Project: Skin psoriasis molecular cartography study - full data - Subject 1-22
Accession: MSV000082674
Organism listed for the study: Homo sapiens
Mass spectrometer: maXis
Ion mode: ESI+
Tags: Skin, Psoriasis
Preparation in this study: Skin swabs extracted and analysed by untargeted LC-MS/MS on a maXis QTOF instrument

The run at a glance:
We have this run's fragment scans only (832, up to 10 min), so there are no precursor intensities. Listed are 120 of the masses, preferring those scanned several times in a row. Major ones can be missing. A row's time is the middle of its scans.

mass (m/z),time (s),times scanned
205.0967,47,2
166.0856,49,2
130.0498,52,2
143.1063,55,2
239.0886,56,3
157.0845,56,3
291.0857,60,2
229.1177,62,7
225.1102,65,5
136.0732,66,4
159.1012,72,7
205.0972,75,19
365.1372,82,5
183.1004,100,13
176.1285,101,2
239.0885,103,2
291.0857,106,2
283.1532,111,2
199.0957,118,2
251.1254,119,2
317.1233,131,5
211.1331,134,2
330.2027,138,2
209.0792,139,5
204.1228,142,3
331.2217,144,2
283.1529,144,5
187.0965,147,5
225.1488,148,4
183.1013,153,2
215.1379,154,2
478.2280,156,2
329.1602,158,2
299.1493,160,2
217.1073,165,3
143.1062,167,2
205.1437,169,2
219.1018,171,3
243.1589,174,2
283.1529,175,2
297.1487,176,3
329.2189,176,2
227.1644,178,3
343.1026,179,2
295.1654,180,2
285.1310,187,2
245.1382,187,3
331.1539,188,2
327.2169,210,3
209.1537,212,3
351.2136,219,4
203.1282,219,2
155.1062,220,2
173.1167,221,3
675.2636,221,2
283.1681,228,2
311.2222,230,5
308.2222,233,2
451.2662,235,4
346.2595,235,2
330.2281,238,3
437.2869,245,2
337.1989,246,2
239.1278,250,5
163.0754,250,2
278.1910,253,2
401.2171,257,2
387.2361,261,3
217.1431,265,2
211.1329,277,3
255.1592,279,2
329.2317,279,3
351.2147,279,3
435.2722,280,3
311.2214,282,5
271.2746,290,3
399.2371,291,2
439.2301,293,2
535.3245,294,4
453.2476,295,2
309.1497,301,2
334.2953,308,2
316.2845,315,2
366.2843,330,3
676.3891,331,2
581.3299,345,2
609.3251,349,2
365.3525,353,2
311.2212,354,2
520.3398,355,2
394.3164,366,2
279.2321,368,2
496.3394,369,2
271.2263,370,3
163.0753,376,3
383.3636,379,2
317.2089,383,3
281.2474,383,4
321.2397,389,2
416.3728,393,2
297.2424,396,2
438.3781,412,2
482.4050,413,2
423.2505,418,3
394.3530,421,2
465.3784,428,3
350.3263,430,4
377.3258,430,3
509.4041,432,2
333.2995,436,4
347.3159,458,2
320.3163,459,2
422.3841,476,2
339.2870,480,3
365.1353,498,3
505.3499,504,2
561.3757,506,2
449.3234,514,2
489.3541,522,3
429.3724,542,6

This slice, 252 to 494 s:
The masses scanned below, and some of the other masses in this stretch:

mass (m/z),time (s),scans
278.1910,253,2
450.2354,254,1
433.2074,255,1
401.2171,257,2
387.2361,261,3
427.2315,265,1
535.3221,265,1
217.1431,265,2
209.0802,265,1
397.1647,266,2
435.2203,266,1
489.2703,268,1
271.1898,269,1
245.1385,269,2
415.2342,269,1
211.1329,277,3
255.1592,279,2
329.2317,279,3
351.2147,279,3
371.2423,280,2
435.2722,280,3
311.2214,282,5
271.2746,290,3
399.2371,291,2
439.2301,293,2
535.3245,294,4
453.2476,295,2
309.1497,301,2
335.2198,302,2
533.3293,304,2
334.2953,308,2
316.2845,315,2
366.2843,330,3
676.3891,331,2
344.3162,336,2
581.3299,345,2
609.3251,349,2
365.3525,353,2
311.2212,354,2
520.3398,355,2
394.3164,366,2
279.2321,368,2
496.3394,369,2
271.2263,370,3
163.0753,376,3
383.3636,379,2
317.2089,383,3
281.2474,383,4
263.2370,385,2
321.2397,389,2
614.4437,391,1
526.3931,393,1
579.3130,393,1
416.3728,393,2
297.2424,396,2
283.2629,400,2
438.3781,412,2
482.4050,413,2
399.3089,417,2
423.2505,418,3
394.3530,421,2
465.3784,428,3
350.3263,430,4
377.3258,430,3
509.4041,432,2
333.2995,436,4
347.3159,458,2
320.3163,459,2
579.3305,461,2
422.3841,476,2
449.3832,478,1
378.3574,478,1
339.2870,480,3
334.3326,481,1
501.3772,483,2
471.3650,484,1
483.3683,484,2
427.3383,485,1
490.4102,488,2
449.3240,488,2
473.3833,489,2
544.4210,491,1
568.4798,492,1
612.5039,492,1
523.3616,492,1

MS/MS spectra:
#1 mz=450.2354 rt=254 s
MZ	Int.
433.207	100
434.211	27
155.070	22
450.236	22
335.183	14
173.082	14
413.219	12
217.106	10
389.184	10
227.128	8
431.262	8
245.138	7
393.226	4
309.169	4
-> Tentative composition C20H36NO10+.
Assigned peaks: 155.070 = C8H11O3+; 173.082 = C11H11NO+•; 217.106 = C10H17O5+; 227.128 = C12H19O4+; 245.138 = C12H21O5+; 309.169 = C17H25O5+; 335.183 = C19H27O5+; 433.207 = C20H33O10+ (NH3 lost); 450.236 = C20H36NO10+ (precursor)

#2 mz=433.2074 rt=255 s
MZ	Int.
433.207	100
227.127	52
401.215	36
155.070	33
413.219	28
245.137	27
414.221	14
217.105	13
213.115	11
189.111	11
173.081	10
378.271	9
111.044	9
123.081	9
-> Tentatively 1,4,7,14,17,20-hexaoxacyclohexacosane-8,13,21,26-tetrone, O=C1CCCCC(=O)OCCOCCOC(=O)CCCCC(=O)OCCOCCO1 (C20H32O10, [M+H]+). Likely class: Carboxylic acids and derivatives. This scan alone may not settle the call.
Ranked candidates for C20H32O10 [M+H]+: 1,4,7,14,17,20-hexaoxacyclohexacosane-8,13,21,26-tetrone, O=C1CCCCC(=O)OCCOCCOC(=O)CCCCC(=O)OCCOCCO1: 0.58; something else: 0.42
Assigned peaks: 111.044 = C6H7O2+; 123.081 = C8H11O+; 155.070 = C8H11O3+; 173.081 = C8H13O4+; 189.111 = C9H17O4+; 217.105 = C10H17O5+; 227.127 = C12H19O4+; 245.137 = C12H21O5+; 433.207 = C20H33O10+ (precursor)

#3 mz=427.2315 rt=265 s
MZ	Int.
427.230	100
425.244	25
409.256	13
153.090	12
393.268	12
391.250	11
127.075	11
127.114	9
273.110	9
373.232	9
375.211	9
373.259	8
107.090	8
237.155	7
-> Tentative composition C20H36NaO8+. This ion alone may not settle the call.

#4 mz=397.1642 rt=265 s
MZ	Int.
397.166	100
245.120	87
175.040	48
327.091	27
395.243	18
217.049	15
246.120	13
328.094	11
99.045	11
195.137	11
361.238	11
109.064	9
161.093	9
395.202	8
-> Tentative composition C23H25O6+. This scan alone may not settle the call.

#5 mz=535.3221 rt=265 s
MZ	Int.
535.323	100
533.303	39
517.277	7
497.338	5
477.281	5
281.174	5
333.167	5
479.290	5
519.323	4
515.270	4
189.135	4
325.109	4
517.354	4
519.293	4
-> Tentative formulas, best first: C25H47N2O10+ 0.09.

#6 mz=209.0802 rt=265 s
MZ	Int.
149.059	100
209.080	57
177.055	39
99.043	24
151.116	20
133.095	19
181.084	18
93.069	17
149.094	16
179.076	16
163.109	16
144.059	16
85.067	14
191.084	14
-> Ion formula C11H13O4+; adduct and structure open.

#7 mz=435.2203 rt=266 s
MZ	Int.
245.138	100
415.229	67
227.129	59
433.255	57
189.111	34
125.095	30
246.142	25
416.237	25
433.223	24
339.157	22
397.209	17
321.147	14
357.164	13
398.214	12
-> [M+H]+ of C24H31FO6; a weak lead is Triamcinolone acetonide, CC1(C)OC2CC3C4CCC5=CC(=O)C=CC5(C)C4(F)C(O)CC3(C)C2(C(=O)CO)O1 or something close to it. This scan alone may not settle the call.
Ranked candidates for C24H31FO6 [M+H]+: Triamcinolone acetonide, CC1(C)OC2CC3C4CCC5=CC(=O)C=CC5(C)C4(F)C(O)CC3(C)C2(C(=O)CO)O1: 0.39; something else: 0.61
Assigned peaks: 125.095 = C8H13O+; 189.111 = C9H17O4+; 245.138 = C12H21O5+

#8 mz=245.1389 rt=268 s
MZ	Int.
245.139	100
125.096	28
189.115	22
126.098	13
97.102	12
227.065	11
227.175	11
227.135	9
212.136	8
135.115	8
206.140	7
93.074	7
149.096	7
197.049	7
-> Tentative composition C12H21O5+. This scan alone may not settle the call.

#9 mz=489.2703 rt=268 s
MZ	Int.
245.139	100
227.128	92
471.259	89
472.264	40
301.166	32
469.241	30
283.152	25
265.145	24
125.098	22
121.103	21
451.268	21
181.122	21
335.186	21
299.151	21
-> Possibly a dimer of the ion at 245.139. Tentative formulas, best first: C25H37N4O6+ 0.18. Neutral losses: H2O to 471.259.

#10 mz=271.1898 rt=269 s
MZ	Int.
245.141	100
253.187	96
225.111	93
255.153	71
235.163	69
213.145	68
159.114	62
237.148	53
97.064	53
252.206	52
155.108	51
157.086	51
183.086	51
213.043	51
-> Tentative composition C15H27O4+. This scan alone may not settle the call. Some main peaks are unassigned, so the spectrum may be mixed.

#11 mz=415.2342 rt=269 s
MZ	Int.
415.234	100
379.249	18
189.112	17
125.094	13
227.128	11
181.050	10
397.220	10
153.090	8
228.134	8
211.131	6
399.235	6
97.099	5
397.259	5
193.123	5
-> Tentative composition C21H35O8+. This scan alone may not settle the call.

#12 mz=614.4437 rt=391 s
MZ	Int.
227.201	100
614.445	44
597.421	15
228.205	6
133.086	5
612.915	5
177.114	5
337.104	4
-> [M+NH4]+ of C30H60O11; a weak lead is CCCCCCCCCCCC(=O)OCCOCCOCCOCCOCCOCCOCCOCCOCCO or something close to it. Likely class: Fatty Acyls.
Assigned peaks: 133.086 = C6H13O3+; 227.201 = C14H27O2+; 597.421 = C30H61O11+ (NH3 lost); 614.445 = C30H64NO11+ (precursor)

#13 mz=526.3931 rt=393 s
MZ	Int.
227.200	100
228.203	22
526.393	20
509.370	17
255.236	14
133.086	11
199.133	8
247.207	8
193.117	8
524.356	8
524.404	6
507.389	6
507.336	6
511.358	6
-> [M+NH4]+ of C26H52O9; a weak lead is CCCCCCCCCCCC(=O)OCCOCCOCCOCCOCCOCCOCCO or something close to it. This scan alone may not settle the call.
Assigned peaks: 133.086 = C6H13O3+; 199.133 = C11H19O3+; 227.200 = C14H27O2+; 509.370 = C26H53O9+ (NH3 lost); 526.393 = C26H56NO9+ (precursor)

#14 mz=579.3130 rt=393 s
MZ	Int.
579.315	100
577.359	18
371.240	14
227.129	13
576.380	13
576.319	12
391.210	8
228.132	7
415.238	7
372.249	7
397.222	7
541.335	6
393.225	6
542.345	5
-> No annotation.

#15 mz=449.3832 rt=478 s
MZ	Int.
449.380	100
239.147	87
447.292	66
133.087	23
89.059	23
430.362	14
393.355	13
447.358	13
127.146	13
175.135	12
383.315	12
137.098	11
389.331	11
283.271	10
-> Tentative composition C25H53O6+. This scan alone may not settle the call.

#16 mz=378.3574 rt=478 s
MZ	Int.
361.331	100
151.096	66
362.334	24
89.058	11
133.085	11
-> [M+NH4]+ of C21H44O4; a weak lead is 2-[2-(2-pentadecoxyethoxy)ethoxy]ethanol, CCCCCCCCCCCCCCCOCCOCCOCCO or something close to it. Likely class: Organooxygen compounds.
Assigned peaks: 151.096 = C6H15O4+; 361.331 = C21H45O4+ (NH3 lost)

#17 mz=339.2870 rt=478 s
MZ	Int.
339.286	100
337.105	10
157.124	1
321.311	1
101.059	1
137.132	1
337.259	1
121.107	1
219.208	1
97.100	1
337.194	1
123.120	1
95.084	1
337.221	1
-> Ion formula C19H40NaO3+; adduct and structure open. This ion alone may not settle the call.

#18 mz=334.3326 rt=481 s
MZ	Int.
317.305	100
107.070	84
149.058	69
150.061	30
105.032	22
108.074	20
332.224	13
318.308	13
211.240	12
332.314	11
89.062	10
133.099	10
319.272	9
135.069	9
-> Ion formula C19H44NO3+; adduct and structure open. This scan alone may not settle the call.

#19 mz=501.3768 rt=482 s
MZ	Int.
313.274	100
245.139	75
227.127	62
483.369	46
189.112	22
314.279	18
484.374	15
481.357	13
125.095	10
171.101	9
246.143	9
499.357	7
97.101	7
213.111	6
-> Tentative composition C28H53O7+.
Assigned peaks: 97.101 = C7H13+; 125.095 = C8H13O+; 171.101 = C9H15O3+; 189.112 = C9H17O4+; 213.111 = C11H17O4+; 227.127 = C12H19O4+; 245.139 = C12H21O5+; 313.274 = C19H37O3+; 483.369 = C28H51O6+ (H2O lost)

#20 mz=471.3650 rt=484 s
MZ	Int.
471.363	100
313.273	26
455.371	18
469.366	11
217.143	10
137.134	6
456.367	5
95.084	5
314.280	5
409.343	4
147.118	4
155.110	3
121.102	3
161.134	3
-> Small ions: 147.118 C11H15+, 121.102 C9H13+.

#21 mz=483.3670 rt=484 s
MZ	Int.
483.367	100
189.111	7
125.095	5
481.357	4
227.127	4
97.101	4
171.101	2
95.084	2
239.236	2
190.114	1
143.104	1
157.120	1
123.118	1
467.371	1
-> Tentative composition C28H51O6+. Possibly formed in the source.
Assigned peaks: 95.084 = C7H11+; 97.101 = C7H13+; 123.118 = C9H15+; 125.095 = C8H13O+; 171.101 = C9H15O3+; 189.111 = C9H17O4+; 227.127 = C12H19O4+; 239.236 = C16H31O+; 483.367 = C28H51O6+ (precursor)

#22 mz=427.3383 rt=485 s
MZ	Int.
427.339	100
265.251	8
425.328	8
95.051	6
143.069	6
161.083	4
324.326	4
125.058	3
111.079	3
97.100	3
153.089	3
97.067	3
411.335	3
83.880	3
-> Small ions: 97.100 C7H13+.

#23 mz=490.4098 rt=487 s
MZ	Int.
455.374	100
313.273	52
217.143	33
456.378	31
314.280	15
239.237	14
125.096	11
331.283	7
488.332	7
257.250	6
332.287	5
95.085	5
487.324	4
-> Tentative composition C27H56NO6+.
Assigned peaks: 95.085 = C7H11+; 125.096 = C8H13O+; 217.143 = C11H21O4+; 239.237 = C16H31O+; 313.273 = C19H37O3+; 331.283 = C19H39O4+; 455.374 = C27H51O5+ (H2O + NH3 lost)

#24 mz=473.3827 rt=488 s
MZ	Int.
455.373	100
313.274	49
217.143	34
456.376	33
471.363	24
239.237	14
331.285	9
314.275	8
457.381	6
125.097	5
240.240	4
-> Tentative composition C27H53O6+.
Assigned peaks: 217.143 = C11H21O4+; 239.237 = C16H31O+; 313.274 = C19H37O3+; 331.285 = C19H39O4+; 455.373 = C27H51O5+ (H2O lost)

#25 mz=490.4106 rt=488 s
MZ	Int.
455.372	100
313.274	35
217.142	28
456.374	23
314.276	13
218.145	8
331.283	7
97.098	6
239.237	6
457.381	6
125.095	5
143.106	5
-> Tentative composition C27H56NO6+.
Assigned peaks: 125.095 = C8H13O+; 143.106 = C8H15O2+; 217.142 = C11H21O4+; 239.237 = C16H31O+; 313.274 = C19H37O3+; 331.283 = C19H39O4+; 455.372 = C27H51O5+ (H2O + NH3 lost)

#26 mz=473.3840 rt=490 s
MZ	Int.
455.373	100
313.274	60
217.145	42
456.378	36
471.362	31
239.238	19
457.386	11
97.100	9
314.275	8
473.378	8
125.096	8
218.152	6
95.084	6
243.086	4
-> Tentative composition C27H53O6+.
Assigned peaks: 95.084 = C7H11+; 125.096 = C8H13O+; 239.238 = C16H31O+; 313.274 = C19H37O3+; 455.373 = C27H51O5+ (H2O lost); 473.378 = C27H53O6+ (precursor)

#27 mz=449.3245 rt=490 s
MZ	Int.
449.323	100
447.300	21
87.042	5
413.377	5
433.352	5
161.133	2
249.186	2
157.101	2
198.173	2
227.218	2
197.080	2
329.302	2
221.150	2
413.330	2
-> Small ions: 161.133 C12H17+, 157.101 C12H13+.

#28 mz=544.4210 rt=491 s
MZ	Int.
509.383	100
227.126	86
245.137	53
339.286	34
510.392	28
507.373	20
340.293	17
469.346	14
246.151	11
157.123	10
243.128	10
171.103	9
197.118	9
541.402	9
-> Neutral losses: H2O + NH3 to 509.383.

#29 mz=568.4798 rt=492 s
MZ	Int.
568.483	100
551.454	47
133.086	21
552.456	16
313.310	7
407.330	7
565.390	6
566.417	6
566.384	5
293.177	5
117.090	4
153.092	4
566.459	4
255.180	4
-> Neutral losses: NH3 to 551.454. Small ions: 153.092 C9H13O2+.

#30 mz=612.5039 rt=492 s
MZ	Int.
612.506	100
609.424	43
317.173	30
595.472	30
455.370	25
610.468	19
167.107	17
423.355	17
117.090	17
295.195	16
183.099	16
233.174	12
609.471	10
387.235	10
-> Tentative composition C32H70NO9+. This scan alone may not settle the call.

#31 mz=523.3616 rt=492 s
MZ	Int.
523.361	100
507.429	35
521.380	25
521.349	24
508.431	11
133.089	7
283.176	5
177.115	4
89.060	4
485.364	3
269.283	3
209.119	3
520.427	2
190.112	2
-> Tentative composition C28H52NaO7+. This scan alone may not settle the call.

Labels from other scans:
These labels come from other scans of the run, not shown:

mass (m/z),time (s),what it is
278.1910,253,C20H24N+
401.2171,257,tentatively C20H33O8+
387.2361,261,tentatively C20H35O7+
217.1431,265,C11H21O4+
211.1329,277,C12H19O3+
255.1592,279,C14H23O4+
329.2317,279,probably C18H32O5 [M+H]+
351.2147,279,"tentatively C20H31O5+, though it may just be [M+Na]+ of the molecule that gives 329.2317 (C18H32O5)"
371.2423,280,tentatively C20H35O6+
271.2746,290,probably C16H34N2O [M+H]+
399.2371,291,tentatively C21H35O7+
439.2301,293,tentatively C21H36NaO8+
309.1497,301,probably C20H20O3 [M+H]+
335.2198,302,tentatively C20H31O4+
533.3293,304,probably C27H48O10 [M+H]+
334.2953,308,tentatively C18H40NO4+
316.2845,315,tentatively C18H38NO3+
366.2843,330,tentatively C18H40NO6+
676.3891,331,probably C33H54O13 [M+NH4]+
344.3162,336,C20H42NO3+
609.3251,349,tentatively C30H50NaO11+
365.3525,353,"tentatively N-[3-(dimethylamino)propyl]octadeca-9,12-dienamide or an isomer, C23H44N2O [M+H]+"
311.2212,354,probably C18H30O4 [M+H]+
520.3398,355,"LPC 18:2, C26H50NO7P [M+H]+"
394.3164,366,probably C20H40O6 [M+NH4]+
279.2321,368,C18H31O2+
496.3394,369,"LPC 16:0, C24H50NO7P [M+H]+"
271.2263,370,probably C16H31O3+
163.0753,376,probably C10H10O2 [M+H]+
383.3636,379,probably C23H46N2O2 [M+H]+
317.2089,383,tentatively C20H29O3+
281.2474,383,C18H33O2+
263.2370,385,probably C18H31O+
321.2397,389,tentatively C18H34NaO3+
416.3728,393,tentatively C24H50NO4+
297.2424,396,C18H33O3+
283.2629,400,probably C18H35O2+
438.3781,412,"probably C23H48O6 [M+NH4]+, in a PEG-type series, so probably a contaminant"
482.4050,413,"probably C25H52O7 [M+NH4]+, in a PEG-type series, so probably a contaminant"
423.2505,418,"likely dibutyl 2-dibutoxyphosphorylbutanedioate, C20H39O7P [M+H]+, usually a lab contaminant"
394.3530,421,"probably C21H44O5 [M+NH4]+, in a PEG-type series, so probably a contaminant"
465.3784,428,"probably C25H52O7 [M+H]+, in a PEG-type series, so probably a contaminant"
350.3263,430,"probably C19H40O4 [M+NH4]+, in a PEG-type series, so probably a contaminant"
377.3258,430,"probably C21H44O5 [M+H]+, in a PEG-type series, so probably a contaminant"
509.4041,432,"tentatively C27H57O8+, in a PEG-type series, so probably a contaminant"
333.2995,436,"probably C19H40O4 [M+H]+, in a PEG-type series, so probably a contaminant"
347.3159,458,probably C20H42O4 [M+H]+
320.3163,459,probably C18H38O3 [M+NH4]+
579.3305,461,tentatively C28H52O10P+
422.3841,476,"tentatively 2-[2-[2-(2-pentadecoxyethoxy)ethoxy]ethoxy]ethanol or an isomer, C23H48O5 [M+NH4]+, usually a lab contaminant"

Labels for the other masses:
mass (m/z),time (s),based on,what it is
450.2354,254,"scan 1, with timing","probably [M+NH4]+ of the molecule that gives 433.2074 (C20H32O10), usually a lab contaminant"
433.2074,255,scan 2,"tentatively 1,4,7,14,17,20-hexaoxacyclohexacosane-8,13,21,26-tetrone, C20H32O10 [M+H]+, usually a lab contaminant"
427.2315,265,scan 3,tentatively C20H36NaO8+
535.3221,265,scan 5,unassigned
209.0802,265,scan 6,probably C11H13O4+
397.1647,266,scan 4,tentatively C23H25O6+
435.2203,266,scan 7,"tentatively Triamcinolone acetonide or an isomer, C24H31FO6 [M+H]+"
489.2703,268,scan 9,unassigned
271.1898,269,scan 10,tentatively C15H27O4+ (the spectrum may be mixed)
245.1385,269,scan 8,tentatively C12H21O5+
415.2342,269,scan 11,tentatively C21H35O8+
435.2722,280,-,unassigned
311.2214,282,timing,probably [M+H-H2O]+ of the molecule that gives 329.2317 (C18H32O5)
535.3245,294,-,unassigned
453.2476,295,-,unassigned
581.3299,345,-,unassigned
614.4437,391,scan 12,"tentatively CCCCCCCCCCCC(=O)OCCOCCOCCOCCOCCOCCOCCOCCOCCO or an isomer, C30H60O11 [M+NH4]+, usually a lab contaminant"
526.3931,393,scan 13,"tentatively CCCCCCCCCCCC(=O)OCCOCCOCCOCCOCCOCCOCCO or an isomer, C26H52O9 [M+NH4]+, usually a lab contaminant"
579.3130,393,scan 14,unassigned
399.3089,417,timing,"probably [M+Na]+ of the molecule that gives 394.3530 (C21H44O5), in a PEG-type series, so probably a contaminant"
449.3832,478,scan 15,tentatively C25H53O6+
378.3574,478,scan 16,"tentatively 2-[2-(2-pentadecoxyethoxy)ethoxy]ethanol or an isomer, C21H44O4 [M+NH4]+, usually a lab contaminant"
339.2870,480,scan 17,probably C19H40NaO3+
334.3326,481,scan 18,probably C19H44NO3+
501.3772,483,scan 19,tentatively C28H53O7+
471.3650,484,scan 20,unassigned
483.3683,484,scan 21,tentatively C28H51O6+
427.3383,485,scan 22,unassigned
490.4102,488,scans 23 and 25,tentatively C27H56NO6+
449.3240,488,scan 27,unassigned
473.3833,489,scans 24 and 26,tentatively C27H53O6+
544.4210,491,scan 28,unassigned
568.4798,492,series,"likely an ethoxylated polymer, in a series with steps of C2H4O"
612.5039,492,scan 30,"tentatively C32H70NO9+, in a PEG-type series, so probably a contaminant"
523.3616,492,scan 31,tentatively C28H52NaO7+

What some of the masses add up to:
- At 255 s, 2 masses probably come from one molecule, tentatively 1,4,7,14,17,20-hexaoxacyclohexacosane-8,13,21,26-tetrone (C20H32O10), usually a lab contaminant: 433.2074 [M+H]+ and 450.2354 [M+NH4]+.
- At 279 s, 2 masses probably come from one molecule, C18H32O5: 329.2317 [M+H]+ and 311.2214 [M+H-H2O]+.
- At 421 s, 2 masses probably come from one molecule, C21H44O5, in a PEG-type series, so probably a contaminant: 394.3530 [M+NH4]+ and 399.3089 [M+Na]+.